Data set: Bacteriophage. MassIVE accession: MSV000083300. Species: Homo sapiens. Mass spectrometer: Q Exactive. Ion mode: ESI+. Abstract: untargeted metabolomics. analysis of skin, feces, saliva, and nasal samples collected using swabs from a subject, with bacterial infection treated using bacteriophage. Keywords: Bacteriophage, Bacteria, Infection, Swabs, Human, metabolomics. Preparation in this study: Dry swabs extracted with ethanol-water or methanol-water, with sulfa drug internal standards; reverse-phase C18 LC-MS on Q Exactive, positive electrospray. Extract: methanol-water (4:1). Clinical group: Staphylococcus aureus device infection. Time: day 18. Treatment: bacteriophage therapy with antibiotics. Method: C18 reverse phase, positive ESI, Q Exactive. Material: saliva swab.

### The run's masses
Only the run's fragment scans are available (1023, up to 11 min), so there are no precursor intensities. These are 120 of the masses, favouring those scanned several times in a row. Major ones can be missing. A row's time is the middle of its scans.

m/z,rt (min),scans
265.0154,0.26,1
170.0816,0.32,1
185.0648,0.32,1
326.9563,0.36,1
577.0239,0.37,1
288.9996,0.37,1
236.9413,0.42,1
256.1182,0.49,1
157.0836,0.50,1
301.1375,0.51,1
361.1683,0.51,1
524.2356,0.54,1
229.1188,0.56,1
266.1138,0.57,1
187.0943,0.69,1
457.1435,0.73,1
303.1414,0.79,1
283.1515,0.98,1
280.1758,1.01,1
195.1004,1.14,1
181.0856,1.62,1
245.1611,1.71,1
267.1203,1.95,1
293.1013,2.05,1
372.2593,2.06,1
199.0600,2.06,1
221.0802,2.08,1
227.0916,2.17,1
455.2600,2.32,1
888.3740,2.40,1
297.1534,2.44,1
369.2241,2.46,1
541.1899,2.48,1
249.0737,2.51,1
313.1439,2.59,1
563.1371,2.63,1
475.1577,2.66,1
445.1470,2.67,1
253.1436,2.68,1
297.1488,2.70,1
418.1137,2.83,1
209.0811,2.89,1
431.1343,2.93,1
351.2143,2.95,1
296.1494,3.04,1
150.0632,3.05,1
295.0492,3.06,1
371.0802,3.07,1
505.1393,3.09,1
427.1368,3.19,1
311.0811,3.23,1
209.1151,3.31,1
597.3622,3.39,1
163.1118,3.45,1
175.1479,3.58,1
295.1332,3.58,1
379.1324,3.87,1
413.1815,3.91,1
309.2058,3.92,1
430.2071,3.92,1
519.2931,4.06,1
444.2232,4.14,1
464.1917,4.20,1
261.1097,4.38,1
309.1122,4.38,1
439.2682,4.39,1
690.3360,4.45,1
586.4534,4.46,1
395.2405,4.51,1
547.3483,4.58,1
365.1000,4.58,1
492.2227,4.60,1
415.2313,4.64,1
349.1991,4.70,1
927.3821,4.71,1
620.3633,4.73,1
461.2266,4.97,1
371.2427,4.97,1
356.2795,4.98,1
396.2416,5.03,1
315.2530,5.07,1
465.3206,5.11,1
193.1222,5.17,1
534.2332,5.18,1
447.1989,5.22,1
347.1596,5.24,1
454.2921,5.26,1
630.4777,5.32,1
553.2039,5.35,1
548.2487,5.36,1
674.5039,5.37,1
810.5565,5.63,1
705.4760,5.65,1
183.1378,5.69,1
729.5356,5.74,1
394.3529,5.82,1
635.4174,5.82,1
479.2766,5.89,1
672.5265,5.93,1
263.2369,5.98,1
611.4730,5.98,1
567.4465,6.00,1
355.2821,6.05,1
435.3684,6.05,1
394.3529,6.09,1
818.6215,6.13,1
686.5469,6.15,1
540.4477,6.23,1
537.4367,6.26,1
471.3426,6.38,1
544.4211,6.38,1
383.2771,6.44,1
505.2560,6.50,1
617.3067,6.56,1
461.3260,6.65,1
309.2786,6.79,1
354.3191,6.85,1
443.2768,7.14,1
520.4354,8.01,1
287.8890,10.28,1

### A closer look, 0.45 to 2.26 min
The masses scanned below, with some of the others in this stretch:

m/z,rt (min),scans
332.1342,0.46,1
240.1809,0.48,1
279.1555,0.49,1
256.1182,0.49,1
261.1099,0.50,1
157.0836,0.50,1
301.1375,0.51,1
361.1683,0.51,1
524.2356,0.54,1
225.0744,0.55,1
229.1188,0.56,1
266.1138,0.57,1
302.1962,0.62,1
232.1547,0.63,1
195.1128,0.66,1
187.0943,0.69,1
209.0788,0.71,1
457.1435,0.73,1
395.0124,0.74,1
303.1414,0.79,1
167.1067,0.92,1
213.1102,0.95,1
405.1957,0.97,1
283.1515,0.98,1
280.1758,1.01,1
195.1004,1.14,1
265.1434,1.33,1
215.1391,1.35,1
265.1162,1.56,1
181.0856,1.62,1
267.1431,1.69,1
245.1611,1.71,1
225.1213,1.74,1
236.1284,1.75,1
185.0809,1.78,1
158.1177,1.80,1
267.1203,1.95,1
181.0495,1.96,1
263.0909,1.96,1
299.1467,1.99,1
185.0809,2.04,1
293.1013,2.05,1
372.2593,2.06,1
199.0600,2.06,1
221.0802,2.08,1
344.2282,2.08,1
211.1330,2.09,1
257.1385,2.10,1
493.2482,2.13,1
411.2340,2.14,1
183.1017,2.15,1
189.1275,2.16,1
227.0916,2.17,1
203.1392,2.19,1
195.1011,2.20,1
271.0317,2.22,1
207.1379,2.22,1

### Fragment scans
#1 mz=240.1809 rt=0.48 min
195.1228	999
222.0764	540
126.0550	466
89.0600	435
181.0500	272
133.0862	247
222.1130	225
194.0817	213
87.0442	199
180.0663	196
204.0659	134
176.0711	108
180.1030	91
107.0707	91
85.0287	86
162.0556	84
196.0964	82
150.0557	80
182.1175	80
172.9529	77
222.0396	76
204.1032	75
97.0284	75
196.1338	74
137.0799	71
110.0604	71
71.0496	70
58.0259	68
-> Composition C10H26NO5+; not identified further. This scan alone may not settle the call.

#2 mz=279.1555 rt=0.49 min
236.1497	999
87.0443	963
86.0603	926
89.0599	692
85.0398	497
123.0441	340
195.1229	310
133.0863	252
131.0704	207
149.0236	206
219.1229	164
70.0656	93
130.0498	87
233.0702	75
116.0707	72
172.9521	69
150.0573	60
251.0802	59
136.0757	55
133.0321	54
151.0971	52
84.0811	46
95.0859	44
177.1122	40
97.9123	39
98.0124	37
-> Tentative composition C11H23N2O6+. Class: Carboxylic acids and derivatives.
Peak assignments:
- 70.0656: C4H8N+
- 84.0811: C5H10N+
- 85.0398: C3H5N2O+
- 86.0603: C4H8NO+
- 87.0443: C4H7O2+
- 89.0599: C4H9O2+
- 95.0859: C7H11+
- 116.0707: C5H10NO2+
- 123.0441: C7H7O2+
- 130.0498: C5H8NO3+
- 131.0704: C6H11O3+
- 133.0863: C6H13O3+
- 136.0757: C8H10NO+
- 149.0236: C8H5O3+
- 151.0971: C6H15O4+
- 177.1122: C8H17O4+
- 195.1229: C8H19O5+
- 219.1229: C10H19O5+
- 236.1497: C10H22NO5+

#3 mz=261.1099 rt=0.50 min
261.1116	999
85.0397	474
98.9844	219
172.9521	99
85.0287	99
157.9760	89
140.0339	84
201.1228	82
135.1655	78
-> Tentative composition C10H22KO5+. Another ion of the same compound would help confirm this.

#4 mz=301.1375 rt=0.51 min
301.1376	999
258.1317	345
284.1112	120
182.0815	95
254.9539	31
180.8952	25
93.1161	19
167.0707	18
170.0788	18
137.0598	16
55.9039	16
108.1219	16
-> Tentative composition C11H22N2NaO6+. Class: Carboxylic acids and derivatives. Another ion of the same compound would help confirm this.
Peak assignments:
- 137.0598: C8H9O2+
- 167.0707: C9H11O3+
- 170.0788: C6H13NNaO3+
- 182.0815: C9H12NO3+
- 258.1317: C10H21NNaO5+
- 284.1112: C11H19NNaO6+
- 301.1376: precursor

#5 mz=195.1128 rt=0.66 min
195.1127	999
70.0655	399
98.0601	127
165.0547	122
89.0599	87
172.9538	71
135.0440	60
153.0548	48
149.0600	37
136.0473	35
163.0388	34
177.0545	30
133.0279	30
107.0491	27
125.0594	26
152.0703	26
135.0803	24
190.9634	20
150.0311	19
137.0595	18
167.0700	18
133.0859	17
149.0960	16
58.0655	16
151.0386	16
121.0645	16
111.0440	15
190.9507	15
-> Ion C10H15N2O2+, likely [M+H]+ of C10H14N2O2; structure open.
Possible structures for C10H14N2O2 [M+H]+ (probability):
- O=C1C2CCCN2C(=O)C2CCCN12, p=41%
- C=CCC1NC(=O)C2CCCN2C1=O, p=6%
- something else, p=53%
Peak assignments:
- 70.0655: C4H8N+
- 98.0601: C5H8NO+
- 107.0491: C7H7O+
- 125.0594: C7H9O2+
- 135.0440: C8H7O2+
- 135.0803: C9H11O+
- 137.0595: C8H9O2+
- 149.0600: C9H9O2+
- 152.0703: C8H10NO2+
- 195.1127: precursor

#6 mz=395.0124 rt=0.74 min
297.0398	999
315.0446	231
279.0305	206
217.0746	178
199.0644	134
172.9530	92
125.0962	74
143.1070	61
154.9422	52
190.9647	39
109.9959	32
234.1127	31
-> Small ions: 143.1070 C8H15O2+, 125.0962 C8H13O+.

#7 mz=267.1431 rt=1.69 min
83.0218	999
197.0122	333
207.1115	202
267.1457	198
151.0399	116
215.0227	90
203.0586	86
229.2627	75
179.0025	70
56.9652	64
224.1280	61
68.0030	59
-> Tentative composition C11H23O7+. This scan alone may not settle the call. Some main peaks are unassigned, so the spectrum may be mixed.

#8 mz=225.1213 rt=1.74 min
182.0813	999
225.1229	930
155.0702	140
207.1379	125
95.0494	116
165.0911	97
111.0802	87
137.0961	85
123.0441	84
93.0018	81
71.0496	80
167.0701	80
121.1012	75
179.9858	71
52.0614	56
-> Small ions: 155.0702 C8H11O3+, 111.0802 C7H11O+, 71.0496 C4H7O+.

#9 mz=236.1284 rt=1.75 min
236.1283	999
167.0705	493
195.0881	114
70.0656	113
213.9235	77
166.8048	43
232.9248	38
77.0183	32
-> Composition C13H18NO3+; not identified further. This scan alone may not settle the call.
Peak assignments:
- 70.0656: C4H8N+
- 167.0705: C9H11O3+
- 236.1283: precursor

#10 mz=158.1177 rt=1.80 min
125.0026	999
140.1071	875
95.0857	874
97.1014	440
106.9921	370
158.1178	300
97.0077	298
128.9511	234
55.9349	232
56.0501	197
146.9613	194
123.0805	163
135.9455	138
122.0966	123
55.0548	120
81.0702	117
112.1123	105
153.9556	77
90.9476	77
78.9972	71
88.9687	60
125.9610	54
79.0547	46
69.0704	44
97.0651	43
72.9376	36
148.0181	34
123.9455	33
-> Composition C8H16NO2+; not identified further.
Peak assignments:
- 55.0548: C4H7+
- 56.0501: C3H6N+
- 69.0704: C5H9+
- 79.0547: C6H7+
- 81.0702: C6H9+
- 95.0857: C7H11+
- 97.0651: C6H9O+
- 97.1014: C7H13+
- 112.1123: C7H14N+
- 122.0966: C8H12N+
- 123.0805: C8H11O+
- 140.1071: C8H14NO+
- 158.1178: precursor

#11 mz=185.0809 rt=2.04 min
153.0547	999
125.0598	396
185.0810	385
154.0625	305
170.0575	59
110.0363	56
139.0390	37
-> 3,4,5-Trimethoxyphenol, C9H12O4, [M+H]+, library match (level 2). SMILES COc1cc(O)cc(OC)c1OC. (Benzenoids / Phenols).
Peak assignments:
- 125.0598: C7H9O2+
- 139.0390: C7H7O3+
- 153.0547: C8H9O3+
- 154.0625: C8H10O3+•
- 185.0810: precursor

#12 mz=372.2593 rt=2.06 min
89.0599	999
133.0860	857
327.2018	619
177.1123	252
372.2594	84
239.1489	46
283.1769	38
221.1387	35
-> Ion C16H38NO8+, likely [M+NH4]+ of C16H34O8; structure open. Class: Organooxygen compounds.
Possible structures for C16H34O8 [M+NH4]+ (probability):
- CCOCCOCCOCCOCCOCCOCCOCCO, p=20%
- something else, p=80%
Peak assignments:
- 89.0599: C4H9O2+
- 133.0860: C6H13O3+
- 177.1123: C8H17O4+
- 239.1489: C10H23O6+
- 327.2018: C14H31O8+
- 372.2594: precursor

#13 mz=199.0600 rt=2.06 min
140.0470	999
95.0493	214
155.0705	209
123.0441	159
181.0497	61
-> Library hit: Syringic acid; C9H10O5; [M+H]+; COc1cc(C(=O)O)cc(OC)c1O. (Benzenoids / Benzene and substituted derivatives).
Peak assignments:
- 95.0493: C6H7O+
- 123.0441: C7H7O2+
- 140.0470: C7H8O3+•
- 155.0705: C8H11O3+
- 181.0497: C9H9O4+

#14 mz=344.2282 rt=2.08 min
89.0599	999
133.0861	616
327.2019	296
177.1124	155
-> heptaethylene glycol, OCCOCCOCCOCCOCCOCCOCCO; C14H30O8, [M+NH4]+. No standard was run. Class: Organooxygen compounds.
Possible structures for C14H30O8 [M+NH4]+ (probability):
- heptaethylene glycol, OCCOCCOCCOCCOCCOCCOCCO, p=96%
- something else, p=4%
Peak assignments:
- 89.0599: C4H9O2+ (*CCOCCO)
- 133.0861: C6H13O3+ (*CCOCCOCCO)
- 177.1124: C8H17O4+ (*CCOCCOCCOCCO)
- 327.2019: C14H31O8+

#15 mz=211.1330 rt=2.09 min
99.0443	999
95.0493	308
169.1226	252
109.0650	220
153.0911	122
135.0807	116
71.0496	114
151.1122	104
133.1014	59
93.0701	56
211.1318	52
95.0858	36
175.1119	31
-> Composition C12H19O3+; not identified further.
Peak assignments:
- 71.0496: C4H7O+
- 93.0701: C7H9+
- 95.0493: C6H7O+
- 99.0443: C5H7O2+
- 109.0650: C7H9O+
- 133.1014: C10H13+
- 135.0807: C9H11O+
- 151.1122: C10H15O+
- 153.0911: C9H13O2+
- 169.1226: C10H17O2+
- 211.1318: precursor

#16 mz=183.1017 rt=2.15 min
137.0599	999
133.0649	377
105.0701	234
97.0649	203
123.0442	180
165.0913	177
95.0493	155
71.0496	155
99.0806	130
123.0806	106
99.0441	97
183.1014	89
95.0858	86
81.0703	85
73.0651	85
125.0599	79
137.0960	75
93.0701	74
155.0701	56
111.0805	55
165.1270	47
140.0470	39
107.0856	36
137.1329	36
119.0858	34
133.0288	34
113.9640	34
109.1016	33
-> Composition C10H15O3+; not identified further.
Peak assignments:
- 71.0496: C4H7O+
- 73.0651: C4H9O+
- 81.0703: C6H9+
- 93.0701: C7H9+
- 95.0493: C6H7O+
- 95.0858: C7H11+
- 97.0649: C6H9O+
- 99.0441: C5H7O2+
- 99.0806: C6H11O+
- 105.0701: C8H9+
- 111.0805: C7H11O+
- 123.0442: C7H7O2+
- 123.0806: C8H11O+
- 125.0599: C7H9O2+
- 133.0649: C9H9O+
- 137.0599: C8H9O2+
- 137.0960: C9H13O+
- 155.0701: C8H11O3+
- 165.0913: C10H13O2+
- 183.1014: precursor

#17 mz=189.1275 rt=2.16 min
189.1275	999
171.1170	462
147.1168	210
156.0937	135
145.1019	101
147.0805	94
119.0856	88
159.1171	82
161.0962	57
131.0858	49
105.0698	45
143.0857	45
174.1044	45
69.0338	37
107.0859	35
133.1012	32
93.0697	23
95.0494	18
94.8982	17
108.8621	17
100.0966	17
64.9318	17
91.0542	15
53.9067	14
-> Composition C13H17O+; not identified further.
Peak assignments:
- 69.0338: C4H5O+
- 93.0697: C7H9+
- 105.0698: C8H9+
- 107.0859: C8H11+
- 119.0856: C9H11+
- 131.0858: C10H11+
- 133.1012: C10H13+
- 143.0857: C11H11+
- 145.1019: C11H13+
- 147.0805: C10H11O+
- 147.1168: C11H15+
- 156.0937: C12H12+•
- 159.1171: C12H15+
- 161.0962: C11H13O+
- 171.1170: C13H15+
- 189.1275: precursor

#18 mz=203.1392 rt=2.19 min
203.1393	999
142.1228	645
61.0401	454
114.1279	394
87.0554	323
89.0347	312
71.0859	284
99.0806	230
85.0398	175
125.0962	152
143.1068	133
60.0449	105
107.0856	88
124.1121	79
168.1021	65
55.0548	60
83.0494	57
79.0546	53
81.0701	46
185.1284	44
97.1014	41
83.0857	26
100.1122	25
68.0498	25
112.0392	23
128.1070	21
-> Composition C9H19N2O3+; not identified further.
Peak assignments:
- 55.0548: C4H7+
- 60.0449: C2H6NO+
- 71.0859: C5H11+
- 79.0546: C6H7+
- 81.0701: C6H9+
- 83.0494: C5H7O+
- 85.0398: C3H5N2O+
- 87.0554: C3H7N2O+
- 89.0347: C2H5N2O2+
- 97.1014: C7H13+
- 99.0806: C6H11O+
- 107.0856: C8H11+
- 114.1279: C7H16N+
- 124.1121: C8H14N+
- 125.0962: C8H13O+
- 142.1228: C8H16NO+
- 143.1068: C8H15O2+
- 168.1021: C9H14NO2+
- 185.1284: C9H17N2O2+
- 203.1393: precursor

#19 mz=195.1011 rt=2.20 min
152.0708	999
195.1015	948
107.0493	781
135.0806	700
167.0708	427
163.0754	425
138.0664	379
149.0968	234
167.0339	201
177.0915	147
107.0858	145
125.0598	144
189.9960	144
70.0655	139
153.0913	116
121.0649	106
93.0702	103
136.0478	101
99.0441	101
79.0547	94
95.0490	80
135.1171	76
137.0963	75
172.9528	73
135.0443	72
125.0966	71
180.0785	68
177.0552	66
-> Neutral losses: C2H4 to 167.0708, CH4O to 163.0754, CH2O2 to 149.0968, C2H4O2 to 135.0806. Small ions: 167.0708 C9H11O3+, 153.0913 C9H13O2+, 152.0708 C8H10NO2+, 138.0664 C6H8N3O+, 137.0963 C9H13O+, 135.1171 C10H15+, 135.0806 C9H11O+, 125.0966 C8H13O+, 125.0598 C7H9O2+, 121.0649 C8H9O+, 107.0858 C8H11+, 107.0493 C7H7O+, 99.0441 C5H7O2+, 95.0490 C6H7O+, 93.0702 C7H9+, 79.0547 C6H7+, 70.0655 C4H8N+.

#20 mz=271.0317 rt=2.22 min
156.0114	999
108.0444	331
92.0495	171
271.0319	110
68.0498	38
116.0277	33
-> sulfamethizole, C9H10N4O2S2, [M+H]+, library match (level 2). SMILES Cc1nnc(NS(=O)(=O)c2ccc(N)cc2)s1. (Benzenoids / Benzene and substituted derivatives).
Peak assignments:
- 92.0495: C6H6N+ (*c1ccc(N)cc1)
- 108.0444: C6H6NO+
- 116.0277: C3H6N3S+
- 156.0114: C6H6NO2S+ (*S(=O)(=O)c1ccc(N)cc1)
- 271.0319: precursor

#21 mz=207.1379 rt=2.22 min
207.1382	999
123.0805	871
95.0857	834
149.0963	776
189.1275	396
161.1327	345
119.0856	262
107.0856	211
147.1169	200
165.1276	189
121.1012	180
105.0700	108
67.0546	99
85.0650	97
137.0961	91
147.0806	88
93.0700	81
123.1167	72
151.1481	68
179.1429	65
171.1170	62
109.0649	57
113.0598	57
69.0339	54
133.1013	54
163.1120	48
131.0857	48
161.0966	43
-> Composition C13H19O2+; not identified further.
Peak assignments:
- 67.0546: C5H7+
- 69.0339: C4H5O+
- 85.0650: C5H9O+
- 93.0700: C7H9+
- 95.0857: C7H11+
- 105.0700: C8H9+
- 107.0856: C8H11+
- 109.0649: C7H9O+
- 113.0598: C6H9O2+
- 119.0856: C9H11+
- 121.1012: C9H13+
- 123.0805: C8H11O+
- 123.1167: C9H15+
- 131.0857: C10H11+
- 133.1013: C10H13+
- 137.0961: C9H13O+
- 147.0806: C10H11O+
- 147.1169: C11H15+
- 149.0963: C10H13O+
- 151.1481: C11H19+
- 161.0966: C11H13O+
- 161.1327: C12H17+
- 163.1120: C11H15O+
- 165.1276: C11H17O+
- 171.1170: C13H15+
- 179.1429: C12H19O+
- 189.1275: C13H17O+
- 207.1382: precursor

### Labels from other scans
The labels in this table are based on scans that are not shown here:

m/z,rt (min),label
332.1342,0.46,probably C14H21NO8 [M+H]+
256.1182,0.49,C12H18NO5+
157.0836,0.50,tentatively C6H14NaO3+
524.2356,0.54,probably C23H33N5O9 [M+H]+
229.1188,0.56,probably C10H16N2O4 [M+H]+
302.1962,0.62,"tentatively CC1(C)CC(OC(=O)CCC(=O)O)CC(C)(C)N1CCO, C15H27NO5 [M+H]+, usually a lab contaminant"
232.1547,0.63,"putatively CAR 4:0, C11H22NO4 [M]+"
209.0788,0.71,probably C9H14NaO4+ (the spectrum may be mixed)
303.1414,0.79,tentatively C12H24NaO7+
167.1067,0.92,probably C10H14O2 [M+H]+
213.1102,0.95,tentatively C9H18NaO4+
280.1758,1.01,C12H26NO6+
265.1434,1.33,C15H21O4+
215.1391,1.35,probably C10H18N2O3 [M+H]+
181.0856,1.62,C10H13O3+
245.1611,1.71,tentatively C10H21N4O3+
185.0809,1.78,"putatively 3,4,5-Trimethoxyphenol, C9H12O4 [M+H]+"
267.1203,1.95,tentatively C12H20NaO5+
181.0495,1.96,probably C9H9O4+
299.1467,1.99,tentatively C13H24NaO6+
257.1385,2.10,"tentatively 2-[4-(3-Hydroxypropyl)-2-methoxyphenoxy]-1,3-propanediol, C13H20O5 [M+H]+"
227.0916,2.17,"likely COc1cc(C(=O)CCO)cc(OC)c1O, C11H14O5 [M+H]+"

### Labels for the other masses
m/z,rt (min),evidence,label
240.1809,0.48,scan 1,probably C10H26NO5+
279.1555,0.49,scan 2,tentatively C11H23N2O6+
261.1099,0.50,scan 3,tentatively C10H22KO5+
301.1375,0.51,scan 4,tentatively C11H22N2NaO6+
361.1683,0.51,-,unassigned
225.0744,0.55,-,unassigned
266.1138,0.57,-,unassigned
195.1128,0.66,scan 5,probably C10H14N2O2 [M+H]+
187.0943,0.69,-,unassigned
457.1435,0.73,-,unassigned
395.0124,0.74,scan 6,unassigned
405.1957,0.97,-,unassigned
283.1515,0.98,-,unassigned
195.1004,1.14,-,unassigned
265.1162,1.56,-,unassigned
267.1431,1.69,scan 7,tentatively C11H23O7+ (the spectrum may be mixed)
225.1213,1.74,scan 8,unassigned
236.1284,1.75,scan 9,probably C13H18NO3+
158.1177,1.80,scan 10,C8H16NO2+
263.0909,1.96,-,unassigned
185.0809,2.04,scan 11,"putatively 3,4,5-Trimethoxyphenol, C9H12O4 [M+H]+"
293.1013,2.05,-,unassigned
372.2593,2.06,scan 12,"probably C16H34O8 [M+NH4]+, in a PEG-type series, so probably a contaminant"
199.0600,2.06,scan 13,"putatively Syringic acid, C9H10O5 [M+H]+"
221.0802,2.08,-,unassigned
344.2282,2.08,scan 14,"heptaethylene glycol, C14H30O8 [M+NH4]+, usually a lab contaminant"
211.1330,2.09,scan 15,C12H19O3+
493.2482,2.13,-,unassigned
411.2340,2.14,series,"likely a PEG-type polymer or detergent, in a series 44.026 Da apart in neutral mass"
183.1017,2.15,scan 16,C10H15O3+
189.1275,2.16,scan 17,C13H17O+
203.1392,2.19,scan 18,C9H19N2O3+
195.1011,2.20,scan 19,unassigned
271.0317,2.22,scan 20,"putatively sulfamethizole, C9H10N4O2S2 [M+H]+, often an added standard"
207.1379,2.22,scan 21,C13H19O2+